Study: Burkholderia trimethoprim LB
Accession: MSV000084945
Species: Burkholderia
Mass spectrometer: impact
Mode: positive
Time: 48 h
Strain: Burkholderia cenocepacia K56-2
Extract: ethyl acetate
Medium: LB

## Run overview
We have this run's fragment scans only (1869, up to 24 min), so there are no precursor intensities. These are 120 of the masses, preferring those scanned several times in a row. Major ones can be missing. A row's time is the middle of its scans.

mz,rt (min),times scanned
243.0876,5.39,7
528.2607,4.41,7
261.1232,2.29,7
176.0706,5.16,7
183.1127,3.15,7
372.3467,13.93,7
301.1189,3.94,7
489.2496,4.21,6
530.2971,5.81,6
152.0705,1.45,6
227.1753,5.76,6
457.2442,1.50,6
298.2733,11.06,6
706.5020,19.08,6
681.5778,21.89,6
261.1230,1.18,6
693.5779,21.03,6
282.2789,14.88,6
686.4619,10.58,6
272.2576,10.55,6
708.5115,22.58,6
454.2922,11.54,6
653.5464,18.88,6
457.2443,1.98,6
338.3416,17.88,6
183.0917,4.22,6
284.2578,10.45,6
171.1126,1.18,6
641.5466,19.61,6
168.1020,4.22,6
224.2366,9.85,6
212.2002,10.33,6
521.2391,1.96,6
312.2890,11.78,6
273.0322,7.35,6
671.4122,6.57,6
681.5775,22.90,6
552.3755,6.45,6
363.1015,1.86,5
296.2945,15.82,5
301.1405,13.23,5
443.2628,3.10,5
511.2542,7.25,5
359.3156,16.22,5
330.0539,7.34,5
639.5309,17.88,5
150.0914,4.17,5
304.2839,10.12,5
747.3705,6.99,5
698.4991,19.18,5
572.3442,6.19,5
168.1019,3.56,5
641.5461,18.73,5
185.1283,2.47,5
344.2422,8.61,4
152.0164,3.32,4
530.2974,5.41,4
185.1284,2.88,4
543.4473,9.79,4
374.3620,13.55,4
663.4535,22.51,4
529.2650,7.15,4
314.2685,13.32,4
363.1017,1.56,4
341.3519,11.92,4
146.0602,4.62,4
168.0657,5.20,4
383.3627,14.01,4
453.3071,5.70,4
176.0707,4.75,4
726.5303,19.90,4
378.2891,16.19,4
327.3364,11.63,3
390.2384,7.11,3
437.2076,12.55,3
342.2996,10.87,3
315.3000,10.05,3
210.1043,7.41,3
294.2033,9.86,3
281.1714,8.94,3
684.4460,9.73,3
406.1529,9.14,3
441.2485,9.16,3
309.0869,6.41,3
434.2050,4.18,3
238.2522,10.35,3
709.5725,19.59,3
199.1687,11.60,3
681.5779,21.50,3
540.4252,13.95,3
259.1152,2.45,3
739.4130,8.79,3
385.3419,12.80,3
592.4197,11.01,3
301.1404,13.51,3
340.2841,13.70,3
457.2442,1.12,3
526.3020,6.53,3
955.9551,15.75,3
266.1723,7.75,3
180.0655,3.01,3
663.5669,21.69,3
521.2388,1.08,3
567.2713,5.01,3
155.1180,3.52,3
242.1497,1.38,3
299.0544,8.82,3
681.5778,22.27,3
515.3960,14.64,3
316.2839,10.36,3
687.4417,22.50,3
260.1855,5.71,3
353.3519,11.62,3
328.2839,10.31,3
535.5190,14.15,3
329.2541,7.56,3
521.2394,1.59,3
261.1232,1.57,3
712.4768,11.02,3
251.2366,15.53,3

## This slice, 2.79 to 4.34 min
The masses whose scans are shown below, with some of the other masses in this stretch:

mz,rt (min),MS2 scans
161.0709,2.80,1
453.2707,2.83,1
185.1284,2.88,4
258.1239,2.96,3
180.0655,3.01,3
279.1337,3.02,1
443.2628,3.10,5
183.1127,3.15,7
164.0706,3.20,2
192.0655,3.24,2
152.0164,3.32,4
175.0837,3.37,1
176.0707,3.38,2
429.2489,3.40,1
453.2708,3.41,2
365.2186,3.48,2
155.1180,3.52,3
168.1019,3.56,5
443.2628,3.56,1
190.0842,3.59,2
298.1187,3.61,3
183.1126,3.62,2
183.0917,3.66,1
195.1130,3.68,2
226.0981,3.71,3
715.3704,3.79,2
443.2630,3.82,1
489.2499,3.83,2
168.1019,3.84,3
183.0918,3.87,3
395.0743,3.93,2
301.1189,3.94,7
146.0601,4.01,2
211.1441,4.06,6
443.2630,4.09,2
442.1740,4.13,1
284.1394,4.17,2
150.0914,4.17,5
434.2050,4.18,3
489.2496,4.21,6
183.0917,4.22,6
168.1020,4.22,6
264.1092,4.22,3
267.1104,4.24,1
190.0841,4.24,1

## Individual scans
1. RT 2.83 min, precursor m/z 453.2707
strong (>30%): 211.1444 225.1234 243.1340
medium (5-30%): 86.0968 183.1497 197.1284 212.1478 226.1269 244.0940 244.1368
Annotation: Tentative composition C22H37N4O6+.
Fragment ions: 86.0968 C5H12N+ | 183.1497 C10H19N2O+ | 197.1284 C10H17N2O2+ | 211.1444 C11H19N2O2+ | 225.1234 C11H17N2O3+ | 243.1340 C11H19N2O4+

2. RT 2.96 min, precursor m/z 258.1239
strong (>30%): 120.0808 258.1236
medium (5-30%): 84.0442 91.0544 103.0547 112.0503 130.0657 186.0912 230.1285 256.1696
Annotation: Likely formula C14H15N3O2 ([M+H]+, ion C14H16N3O2+). Likely class: Carboxylic acids and derivatives.
Possible structures (probability): 3-[(2R,5R)-5-benzyl-3,6-dioxopiperazin-2-yl]propanenitrile, N#CCCC1NC(=O)C(Cc2ccccc2)NC1=O as [M+H]+ (15%) | Cyclo(S-Phe-S-Gln), NC(=O)CCC1NC(=O)C(Cc2ccccc2)NC1=O as [M+H-H2O]+ (6%) | something else (79%)
Fragment ions: 84.0442 C4H6NO+ | 91.0544 C7H7+ | 103.0547 C8H7+ | 112.0503 C4H6N3O+ | 120.0808 C8H10N+ | 130.0657 C9H8N+ | 186.0912 C12H12NO+ (loss of C2H4N2O) | 230.1285 C13H16N3O+ (loss of CO) | 258.1236 precursor

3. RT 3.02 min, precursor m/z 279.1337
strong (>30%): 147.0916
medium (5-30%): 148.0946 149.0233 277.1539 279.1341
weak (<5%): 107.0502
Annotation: [M+H]+ of C14H18N2O4, probably alpha-ribazole, Cc1cc2ncn(C3OC(CO)C(O)C3O)c2cc1C. Likely class: Nucleoside and nucleotide analogues.
Possible structures for C14H18N2O4 [M+H]+ (probability): alpha-ribazole, Cc1cc2ncn(C3OC(CO)C(O)C3O)c2cc1C (80%) | something else (20%)
Fragment ions: 147.0916 C9H11N2+ from *n1cnc2cc(C)c(C)cc21 | 149.0233 C8H5O3+ | 279.1341 precursor

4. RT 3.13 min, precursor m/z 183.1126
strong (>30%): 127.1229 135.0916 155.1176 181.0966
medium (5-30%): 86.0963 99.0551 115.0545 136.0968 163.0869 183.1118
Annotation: Likely formula C9H14N2O2 ([M+H]+, ion C9H15N2O2+). A better scan would help confirm this.
Fragment ions: 86.0963 C5H12N+ (loss of C4H3NO2) | 99.0551 C4H7N2O+ (loss of C5H8O) | 127.1229 C7H15N2+ (loss of C2O2) | 135.0916 C8H11N2+ (loss of CH4O2) | 155.1176 C8H15N2O+ (loss of CO) | 183.1118 precursor

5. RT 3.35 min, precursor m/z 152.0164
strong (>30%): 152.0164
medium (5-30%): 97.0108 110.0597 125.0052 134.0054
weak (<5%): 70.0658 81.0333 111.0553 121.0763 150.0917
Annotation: Likely formula C7H5NOS ([M+H]+, ion C7H6NOS+).

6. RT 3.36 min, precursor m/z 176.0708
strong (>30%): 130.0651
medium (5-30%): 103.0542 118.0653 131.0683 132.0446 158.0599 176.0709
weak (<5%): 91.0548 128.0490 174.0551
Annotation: [M+H]+ of C10H9NO2; best candidate, uncertain: Indole-3-acetic acid, O=C(O)Cc1c[nH]c2ccccc12. Likely class: Indoles and derivatives.
Possible structures for C10H9NO2 [M+H]+ (probability): Indole-3-acetic acid, O=C(O)Cc1c[nH]c2ccccc12 (68%) | something else (32%)
Fragment ions: 91.0548 C7H7+ (loss of C3H3NO2) | 103.0542 C8H7+ (loss of C2H3NO2) | 118.0653 C8H8N+ (loss of C2H2O2) | 128.0490 C9H6N+ (loss of CH4O2) | 130.0651 C9H8N+ (loss of CH2O2) | 132.0446 C8H6NO+ (loss of C2H4O) | 158.0599 C10H8NO+ (loss of H2O) | 176.0709 precursor

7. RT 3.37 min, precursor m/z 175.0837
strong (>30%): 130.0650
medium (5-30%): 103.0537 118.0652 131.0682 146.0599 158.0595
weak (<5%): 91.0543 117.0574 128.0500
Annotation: The ion is C8H12N2NaO+. This ion alone may not settle the call. Some main peaks are unassigned, so the spectrum may be mixed.

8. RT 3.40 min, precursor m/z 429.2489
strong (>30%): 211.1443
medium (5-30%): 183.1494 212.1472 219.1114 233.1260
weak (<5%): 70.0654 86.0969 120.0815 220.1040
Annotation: Tentative composition C23H33N4O4+. This spectrum alone may not be enough to confirm it.
Fragment ions: 86.0969 C5H12N+ | 183.1494 C10H19N2O+ | 211.1443 C11H19N2O2+ | 219.1114 C12H15N2O2+

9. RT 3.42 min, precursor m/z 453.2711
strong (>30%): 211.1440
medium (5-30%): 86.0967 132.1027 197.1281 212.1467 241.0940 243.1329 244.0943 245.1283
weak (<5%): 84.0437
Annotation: Tentative composition C22H37N4O6+.
Fragment ions: 86.0967 C5H12N+ | 132.1027 C6H14NO2+ | 197.1281 C10H17N2O2+ | 211.1440 C11H19N2O2+ | 241.0940 C9H13N4O4+ | 243.1329 C11H19N2O4+ | 245.1283 C14H17N2O2+

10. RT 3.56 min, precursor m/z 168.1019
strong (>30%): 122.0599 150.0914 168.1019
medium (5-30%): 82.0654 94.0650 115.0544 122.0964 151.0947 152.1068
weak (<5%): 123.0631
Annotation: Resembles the [M+H]+ spectrum of 2-(Pyridin-2-yl)ethanol (OCCc1ccccn1, m/z 124.0757); the precursor differs by +C2H4O. Formula C9H13NO2, [M+H]+. The formula is firmer than the structure.
Fragment ions: 122.0599 C7H8NO+ (loss of C2H6O) | 150.0914 C9H12NO+ (loss of H2O) | 168.1019 precursor

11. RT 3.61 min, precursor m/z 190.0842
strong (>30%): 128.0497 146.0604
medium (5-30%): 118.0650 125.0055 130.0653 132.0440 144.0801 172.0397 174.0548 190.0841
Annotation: Appears at about the same time as scan 10, and together they fit one molecule, C9H13NO2, as [M+H]+ there and [M+Na]+ here. The ion is then C9H13NNaO2+.

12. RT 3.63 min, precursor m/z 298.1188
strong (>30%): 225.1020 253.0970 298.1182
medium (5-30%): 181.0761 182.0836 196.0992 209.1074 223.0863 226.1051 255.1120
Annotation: Likely formula C16H15N3O3 ([M+H]+, ion C16H16N3O3+).
Fragment ions: 181.0761 C12H9N2+ | 182.0836 C12H10N2+• | 196.0992 C13H12N2+• | 209.1074 C14H13N2+ (loss of C2H3NO3) | 223.0863 C14H11N2O+ (loss of C2H5NO2) | 225.1020 C14H13N2O+ (loss of C2H3NO2) | 253.0970 C15H13N2O2+ (loss of CH3NO) | 255.1120 C15H15N2O2+ (loss of HNCO) | 298.1182 precursor

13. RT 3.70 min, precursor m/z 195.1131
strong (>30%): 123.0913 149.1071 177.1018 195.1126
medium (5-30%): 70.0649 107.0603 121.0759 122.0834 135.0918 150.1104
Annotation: Likely formula C10H14N2O2 ([M+H]+, ion C10H15N2O2+).
Fragment ions: 70.0649 C4H8N+ | 107.0603 C6H7N2+ (loss of C4H8O2) | 121.0759 C7H9N2+ (loss of C3H6O2) | 122.0834 C7H10N2+• | 123.0913 C7H11N2+ (loss of C3H4O2) | 135.0918 C8H11N2+ (loss of C2H4O2) | 149.1071 C9H13N2+ (loss of CH2O2) | 177.1018 C10H13N2O+ (loss of H2O) | 195.1126 precursor

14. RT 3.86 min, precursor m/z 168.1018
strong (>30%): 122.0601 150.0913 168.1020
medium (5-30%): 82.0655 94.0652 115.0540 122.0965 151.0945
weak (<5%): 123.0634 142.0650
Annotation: Likely formula C9H13NO2 ([M+H]+, ion C9H14NO2+). Likely class: Pyridines and derivatives.
Fragment ions: 82.0655 C5H8N+ (loss of C4H6O2) | 94.0652 C6H8N+ (loss of C3H6O2) | 115.0540 C9H7+ (loss of 2 H2O + NH3) | 122.0601 C7H8NO+ (loss of C2H6O) | 122.0965 C8H12N+ (loss of CH2O2) | 150.0913 C9H12NO+ (loss of H2O) | 168.1020 precursor

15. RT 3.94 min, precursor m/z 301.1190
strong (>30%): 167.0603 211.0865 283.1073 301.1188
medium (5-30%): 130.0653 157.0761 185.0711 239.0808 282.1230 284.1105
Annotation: [M+H]+ of C16H16N2O4; best candidate, uncertain: 3,4,5-trihydroxy-1-(9H-pyrido[3,4-b]indol-1-yl)pentan-1-one, O=C(CC(O)C(O)CO)c1nccc2c1[nH]c1ccccc12.
Possible structures for C16H16N2O4 [M+H]+ (probability): 3,4,5-trihydroxy-1-(9H-pyrido[3,4-b]indol-1-yl)pentan-1-one, O=C(CC(O)C(O)CO)c1nccc2c1[nH]c1ccccc12 (55%) | 3,4,5-trihydroxy-2-(9H-pyrido[3,4-b]indol-1-yl)pentanal, O=CC(c1nccc2c1[nH]c1ccccc12)C(O)C(O)CO (4%) | something else (41%)
Fragment ions: 130.0653 C9H8N+ | 157.0761 C10H9N2+ | 167.0603 C11H7N2+ | 185.0711 C11H9N2O+ | 211.0865 C13H11N2O+ (loss of C3H6O3) | 239.0808 C14H11N2O2+ (loss of C2H6O2) | 283.1073 C16H15N2O3+ (loss of H2O) | 301.1188 precursor

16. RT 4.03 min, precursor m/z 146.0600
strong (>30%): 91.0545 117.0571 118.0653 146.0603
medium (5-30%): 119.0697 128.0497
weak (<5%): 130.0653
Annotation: The ion is C9H8NO+.
Fragment ions: 91.0545 C7H7+ (loss of C2HNO) | 117.0571 C8H7N+• | 118.0653 C8H8N+ (loss of CO) | 128.0497 C9H6N+ (loss of H2O) | 146.0603 precursor

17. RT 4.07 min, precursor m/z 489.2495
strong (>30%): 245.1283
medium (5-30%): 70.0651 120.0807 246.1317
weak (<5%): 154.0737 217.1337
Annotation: The ion is C28H33N4O4+. Likely class: Carboxylic acids and derivatives.
Fragment ions: 70.0651 C4H8N+ | 120.0807 C8H10N+ | 217.1337 C13H17N2O+ | 245.1283 C14H17N2O2+

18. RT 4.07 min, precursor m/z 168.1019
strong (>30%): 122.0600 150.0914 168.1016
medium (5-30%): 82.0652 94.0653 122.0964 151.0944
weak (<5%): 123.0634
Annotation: Likely formula C9H13NO2 ([M+H]+, ion C9H14NO2+). Likely class: Pyridines and derivatives.
Fragment ions: 82.0652 C5H8N+ (loss of C4H6O2) | 94.0653 C6H8N+ (loss of C3H6O2) | 122.0600 C7H8NO+ (loss of C2H6O) | 122.0964 C8H12N+ (loss of CH2O2) | 150.0914 C9H12NO+ (loss of H2O) | 168.1016 precursor

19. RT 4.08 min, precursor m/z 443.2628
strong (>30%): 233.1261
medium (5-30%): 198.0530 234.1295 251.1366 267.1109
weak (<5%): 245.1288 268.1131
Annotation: The ion is C22H36N4NaO4+.
Fragment ions: 198.0530 C10H9NNaO2+ | 233.1261 C11H18N2NaO2+ | 251.1366 C11H20N2NaO3+ | 267.1109 C14H16N2NaO2+

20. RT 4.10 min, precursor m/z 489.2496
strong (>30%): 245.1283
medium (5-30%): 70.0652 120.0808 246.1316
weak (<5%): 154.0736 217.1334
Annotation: The ion is C28H33N4O4+. Likely class: Carboxylic acids and derivatives.
Fragment ions: 70.0652 C4H8N+ | 120.0808 C8H10N+ | 217.1334 C13H17N2O+ | 245.1283 C14H17N2O2+

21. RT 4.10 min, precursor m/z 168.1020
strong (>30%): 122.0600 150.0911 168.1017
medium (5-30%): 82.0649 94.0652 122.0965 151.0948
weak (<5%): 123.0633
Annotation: Likely formula C9H13NO2 ([M+H]+, ion C9H14NO2+). Likely class: Pyridines and derivatives.
Fragment ions: 82.0649 C5H8N+ (loss of C4H6O2) | 94.0652 C6H8N+ (loss of C3H6O2) | 122.0600 C7H8NO+ (loss of C2H6O) | 122.0965 C8H12N+ (loss of CH2O2) | 150.0911 C9H12NO+ (loss of H2O) | 168.1017 precursor

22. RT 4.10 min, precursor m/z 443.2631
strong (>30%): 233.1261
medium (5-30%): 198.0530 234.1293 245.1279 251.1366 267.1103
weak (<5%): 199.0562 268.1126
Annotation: The ion is C22H36N4NaO4+.
Fragment ions: 198.0530 C10H9NNaO2+ | 233.1261 C11H18N2NaO2+ | 245.1279 C14H17N2O2+ | 251.1366 C11H20N2NaO3+

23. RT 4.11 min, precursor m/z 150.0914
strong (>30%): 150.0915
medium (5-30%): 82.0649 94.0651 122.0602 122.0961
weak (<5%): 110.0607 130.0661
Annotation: Comes out with scan 18, and together they fit one molecule, C9H13NO2, as [M+H]+ there and [M+H-H2O]+ here. So this ion is probably C9H12NO+.
Fragment ions: 82.0649 C5H8N+ (loss of C4H4O) | 94.0651 C6H8N+ (loss of C3H4O) | 110.0607 C6H8NO+ (loss of C3H4) | 122.0602 C7H8NO+ (loss of C2H4) | 122.0961 C8H12N+ (loss of CO) | 150.0915 precursor

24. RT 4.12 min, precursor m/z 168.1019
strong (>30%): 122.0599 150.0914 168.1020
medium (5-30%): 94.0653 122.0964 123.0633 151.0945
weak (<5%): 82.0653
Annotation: Likely formula C9H13NO2 ([M+H]+, ion C9H14NO2+). Likely class: Pyridines and derivatives.
Fragment ions: 82.0653 C5H8N+ (loss of C4H6O2) | 94.0653 C6H8N+ (loss of C3H6O2) | 122.0599 C7H8NO+ (loss of C2H6O) | 122.0964 C8H12N+ (loss of CH2O2) | 150.0914 C9H12NO+ (loss of H2O) | 168.1020 precursor

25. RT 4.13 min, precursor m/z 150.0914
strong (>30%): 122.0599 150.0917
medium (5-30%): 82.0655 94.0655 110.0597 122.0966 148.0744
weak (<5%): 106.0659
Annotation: Appears at about the same time as scan 18, and together they fit one molecule, C9H13NO2, as [M+H]+ there and [M+H-H2O]+ here. That would make the ion C9H12NO+.
Fragment ions: 82.0655 C5H8N+ (loss of C4H4O) | 94.0655 C6H8N+ (loss of C3H4O) | 106.0659 C7H8N+ (loss of C2H4O) | 110.0597 C6H8NO+ (loss of C3H4) | 122.0599 C7H8NO+ (loss of C2H4) | 122.0966 C8H12N+ (loss of CO) | 150.0917 precursor

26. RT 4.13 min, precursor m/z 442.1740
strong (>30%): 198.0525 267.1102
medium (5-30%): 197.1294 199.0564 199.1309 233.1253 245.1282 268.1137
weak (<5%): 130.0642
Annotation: Candidate ion formulas, none certain: C19H29N3O7P+ 0.08.

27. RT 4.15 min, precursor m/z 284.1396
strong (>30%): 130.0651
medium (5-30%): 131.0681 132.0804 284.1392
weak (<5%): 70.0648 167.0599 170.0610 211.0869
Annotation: [M+H]+ of C16H17N3O2: cyclo(L-Trp-L-Pro), O=C1NC(Cc2c[nH]c3ccccc23)C(=O)N2CCCC12, or an isomer much like it. Likely class: Carboxylic acids and derivatives.
Fragment ions: 130.0651 C9H8N+ | 132.0804 C9H10N+ | 167.0599 C11H7N2+ | 170.0610 C11H8NO+ | 211.0869 C13H11N2O+ (loss of C3H7NO) | 284.1392 precursor

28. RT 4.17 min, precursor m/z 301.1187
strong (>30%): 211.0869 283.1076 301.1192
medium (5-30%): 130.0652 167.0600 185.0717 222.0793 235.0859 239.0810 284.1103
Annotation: [M+H]+ of C16H16N2O4; best candidate, uncertain: 3,4,5-trihydroxy-1-(9H-pyrido[3,4-b]indol-1-yl)pentan-1-one, O=C(CC(O)C(O)CO)c1nccc2c1[nH]c1ccccc12.
Possible structures for C16H16N2O4 [M+H]+ (probability): 3,4,5-trihydroxy-1-(9H-pyrido[3,4-b]indol-1-yl)pentan-1-one, O=C(CC(O)C(O)CO)c1nccc2c1[nH]c1ccccc12 (54%) | 3,4,5-trihydroxy-2-(9H-pyrido[3,4-b]indol-1-yl)pentanal, O=CC(c1nccc2c1[nH]c1ccccc12)C(O)C(O)CO (4%) | something else (42%)
Fragment ions: 130.0652 C9H8N+ | 167.0600 C11H7N2+ | 185.0717 C11H9N2O+ | 211.0869 C13H11N2O+ (loss of C3H6O3) | 235.0859 C15H11N2O+ | 239.0810 C14H11N2O2+ (loss of C2H6O2) | 283.1076 C16H15N2O3+ (loss of H2O) | 301.1192 precursor

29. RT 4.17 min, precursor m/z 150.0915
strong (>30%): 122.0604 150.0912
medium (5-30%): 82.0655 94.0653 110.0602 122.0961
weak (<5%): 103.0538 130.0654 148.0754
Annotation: Elutes with scan 18, and the two masses fit one molecule, C9H13NO2, as [M+H]+ there and [M+H-H2O]+ here. The ion is then C9H12NO+.
Fragment ions: 82.0655 C5H8N+ (loss of C4H4O) | 94.0653 C6H8N+ (loss of C3H4O) | 103.0538 C8H7+ (loss of CH5NO) | 110.0602 C6H8NO+ (loss of C3H4) | 122.0604 C7H8NO+ (loss of C2H4) | 122.0961 C8H12N+ (loss of CO) | 150.0912 precursor

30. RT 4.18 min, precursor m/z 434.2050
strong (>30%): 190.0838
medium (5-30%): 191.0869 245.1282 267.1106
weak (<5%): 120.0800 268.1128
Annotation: Unassigned.

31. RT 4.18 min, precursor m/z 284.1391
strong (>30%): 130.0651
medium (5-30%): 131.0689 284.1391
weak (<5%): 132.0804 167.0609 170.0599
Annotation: [M+H]+ of C16H17N3O2: cyclo(L-Trp-L-Pro), O=C1NC(Cc2c[nH]c3ccccc23)C(=O)N2CCCC12, or an isomer much like it. Likely class: Carboxylic acids and derivatives.
Fragment ions: 130.0651 C9H8N+ | 132.0804 C9H10N+ | 170.0599 C11H8NO+ | 284.1391 precursor

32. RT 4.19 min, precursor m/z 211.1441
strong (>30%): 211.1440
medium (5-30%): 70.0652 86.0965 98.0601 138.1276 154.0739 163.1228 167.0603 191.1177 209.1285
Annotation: The ion is C11H19N2O2+. Likely class: Carboxylic acids and derivatives.
Fragment ions: 70.0652 C4H8N+ | 86.0965 C5H12N+ | 98.0601 C5H8NO+ | 138.1276 C9H16N+ (loss of C2H3NO2) | 154.0739 C7H10N2O2+• | 163.1228 C10H15N2+ (loss of CH4O2) | 211.1440 precursor

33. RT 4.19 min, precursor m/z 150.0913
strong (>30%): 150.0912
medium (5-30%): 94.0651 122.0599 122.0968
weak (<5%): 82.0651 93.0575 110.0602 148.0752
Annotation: Elutes with scan 18, and together they fit one molecule, C9H13NO2, as [M+H]+ there and [M+H-H2O]+ here. That would make the ion C9H12NO+.
Fragment ions: 82.0651 C5H8N+ (loss of C4H4O) | 93.0575 C6H7N+• | 94.0651 C6H8N+ (loss of C3H4O) | 110.0602 C6H8NO+ (loss of C3H4) | 122.0599 C7H8NO+ (loss of C2H4) | 122.0968 C8H12N+ (loss of CO) | 150.0912 precursor

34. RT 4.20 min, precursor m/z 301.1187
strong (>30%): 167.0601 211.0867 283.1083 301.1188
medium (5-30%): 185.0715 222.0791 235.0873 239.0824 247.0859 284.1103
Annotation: [M+H]+ of C16H16N2O4; best candidate, uncertain: 3,4,5-trihydroxy-1-(9H-pyrido[3,4-b]indol-1-yl)pentan-1-one, O=C(CC(O)C(O)CO)c1nccc2c1[nH]c1ccccc12.
Possible structures for C16H16N2O4 [M+H]+ (probability): 3,4,5-trihydroxy-1-(9H-pyrido[3,4-b]indol-1-yl)pentan-1-one, O=C(CC(O)C(O)CO)c1nccc2c1[nH]c1ccccc12 (55%) | 3,4,5-trihydroxy-2-(9H-pyrido[3,4-b]indol-1-yl)pentanal, O=CC(c1nccc2c1[nH]c1ccccc12)C(O)C(O)CO (4%) | something else (41%)
Fragment ions: 167.0601 C11H7N2+ | 185.0715 C11H9N2O+ | 211.0867 C13H11N2O+ (loss of C3H6O3) | 235.0873 C15H11N2O+ | 239.0824 C14H11N2O2+ (loss of C2H6O2) | 247.0859 C16H11N2O+ (loss of 3 H2O) | 283.1083 C16H15N2O3+ (loss of H2O) | 301.1188 precursor

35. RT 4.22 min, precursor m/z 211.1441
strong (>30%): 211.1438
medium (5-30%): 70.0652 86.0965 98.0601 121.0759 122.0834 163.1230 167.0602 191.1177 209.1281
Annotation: The ion is C11H19N2O2+. Likely class: Carboxylic acids and derivatives.
Fragment ions: 70.0652 C4H8N+ | 86.0965 C5H12N+ | 98.0601 C5H8NO+ | 121.0759 C7H9N2+ (loss of C4H10O2) | 122.0834 C7H10N2+• | 163.1230 C10H15N2+ (loss of CH4O2) | 211.1438 precursor

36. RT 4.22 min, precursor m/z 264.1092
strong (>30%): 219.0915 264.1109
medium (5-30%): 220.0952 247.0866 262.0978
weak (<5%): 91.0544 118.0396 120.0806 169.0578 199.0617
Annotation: Low-mass fragments fit 120.0806 C8H10N+, 118.0396 C6H4N3+, 91.0544 C7H7+.

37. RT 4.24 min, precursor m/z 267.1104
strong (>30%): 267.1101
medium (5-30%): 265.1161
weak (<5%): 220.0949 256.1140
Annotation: Tentative composition C14H16N2NaO2+. This ion alone may not settle the call.

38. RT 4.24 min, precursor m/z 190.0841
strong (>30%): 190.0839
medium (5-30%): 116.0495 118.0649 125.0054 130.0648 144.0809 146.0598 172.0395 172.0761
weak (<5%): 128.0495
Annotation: Elutes with scan 18, and the two masses fit one molecule, C9H13NO2, as [M+H]+ there and [M+Na]+ here. That would make the ion C9H13NNaO2+.

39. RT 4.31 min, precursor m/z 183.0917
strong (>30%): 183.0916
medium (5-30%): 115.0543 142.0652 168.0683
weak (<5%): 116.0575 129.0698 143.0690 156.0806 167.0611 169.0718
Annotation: Best structure, with high confidence: Harman, Cc1nccc2c1[nH]c1ccccc12 (C12H10N2, [M+H]+). Likely class: Harmala alkaloids.
Possible structures for C12H10N2 [M+H]+ (probability): Harman, Cc1nccc2c1[nH]c1ccccc12 (93%) | something else (7%)
Fragment ions: 115.0543 C9H7+ (loss of C3H4N2) | 142.0652 C10H8N+ (loss of C2H3N) | 156.0806 C11H10N+ (loss of HCN) | 167.0611 C11H7N2+ (loss of CH4) | 168.0683 C11H8N2+• | 183.0916 precursor

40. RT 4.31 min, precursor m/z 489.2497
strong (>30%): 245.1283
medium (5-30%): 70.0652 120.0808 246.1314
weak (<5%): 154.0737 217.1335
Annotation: The ion is C28H33N4O4+. Likely class: Carboxylic acids and derivatives.
Fragment ions: 70.0652 C4H8N+ | 120.0808 C8H10N+ | 217.1335 C13H17N2O+ | 245.1283 C14H17N2O2+

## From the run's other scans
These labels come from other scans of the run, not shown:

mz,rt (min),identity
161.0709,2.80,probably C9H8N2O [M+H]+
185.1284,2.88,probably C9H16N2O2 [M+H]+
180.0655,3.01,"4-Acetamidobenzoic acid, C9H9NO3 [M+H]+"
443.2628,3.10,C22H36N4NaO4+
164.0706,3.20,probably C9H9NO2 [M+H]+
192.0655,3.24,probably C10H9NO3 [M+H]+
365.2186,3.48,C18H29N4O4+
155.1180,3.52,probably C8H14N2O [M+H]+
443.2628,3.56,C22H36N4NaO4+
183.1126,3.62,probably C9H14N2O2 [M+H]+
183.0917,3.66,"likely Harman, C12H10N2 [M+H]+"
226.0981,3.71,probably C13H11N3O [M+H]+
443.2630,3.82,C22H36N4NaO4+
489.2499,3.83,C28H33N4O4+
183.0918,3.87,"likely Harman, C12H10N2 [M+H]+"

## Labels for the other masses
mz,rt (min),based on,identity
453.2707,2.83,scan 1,tentatively C22H37N4O6+
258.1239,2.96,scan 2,probably C14H15N3O2 [M+H]+
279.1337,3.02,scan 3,"likely alpha-ribazole, C14H18N2O4 [M+H]+"
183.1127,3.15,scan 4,probably C9H14N2O2 [M+H]+
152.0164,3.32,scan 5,probably C7H5NOS [M+H]+
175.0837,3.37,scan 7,probably C8H12N2NaO+ (the spectrum may be mixed)
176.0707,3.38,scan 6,"tentatively Indole-3-acetic acid, C10H9NO2 [M+H]+"
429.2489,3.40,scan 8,tentatively C23H33N4O4+
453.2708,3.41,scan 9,tentatively C22H37N4O6+
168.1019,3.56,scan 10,probably C9H13NO2 [M+H]+
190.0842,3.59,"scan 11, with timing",probably [M+Na]+ of the molecule that gives 168.1019 (C9H13NO2)
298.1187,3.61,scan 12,probably C16H15N3O3 [M+H]+
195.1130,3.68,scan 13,probably C10H14N2O2 [M+H]+
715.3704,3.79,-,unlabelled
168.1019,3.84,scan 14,probably C9H13NO2 [M+H]+
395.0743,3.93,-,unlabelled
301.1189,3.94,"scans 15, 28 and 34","tentatively 3,4,5-trihydroxy-1-(9H-pyrido[3,4-b]indol-1-yl)pentan-1-one, C16H16N2O4 [M+H]+"
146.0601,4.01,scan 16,C9H8NO+
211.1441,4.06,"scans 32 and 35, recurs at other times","C11H19N2O2+ (perhaps background, or a peak's tail)"
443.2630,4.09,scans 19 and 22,C22H36N4NaO4+
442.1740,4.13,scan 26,unlabelled
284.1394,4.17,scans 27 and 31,"cyclo(L-Trp-L-Pro) or an isomer, C16H17N3O2 [M+H]+"
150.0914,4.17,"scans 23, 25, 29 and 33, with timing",probably [M+H-H2O]+ of the molecule that gives 168.1020 (C9H13NO2)
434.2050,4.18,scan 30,unlabelled
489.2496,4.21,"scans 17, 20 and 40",C28H33N4O4+
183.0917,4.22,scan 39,"Harman, C12H10N2 [M+H]+"
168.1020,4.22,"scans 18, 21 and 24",probably C9H13NO2 [M+H]+
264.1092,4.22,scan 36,unlabelled
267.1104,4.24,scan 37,tentatively C14H16N2NaO2+
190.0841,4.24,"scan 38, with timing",probably [M+Na]+ of the molecule that gives 168.1020 (C9H13NO2)

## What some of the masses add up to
- At 3.56 min, 2 masses probably come from one molecule, C9H13NO2: 168.1019 [M+H]+ and 190.0842 [M+Na]+.
- At 4.22 min, 3 masses probably come from one molecule, C9H13NO2: 168.1020 [M+H]+, 190.0841 [M+Na]+ and 150.0914 [M+H-H2O]+.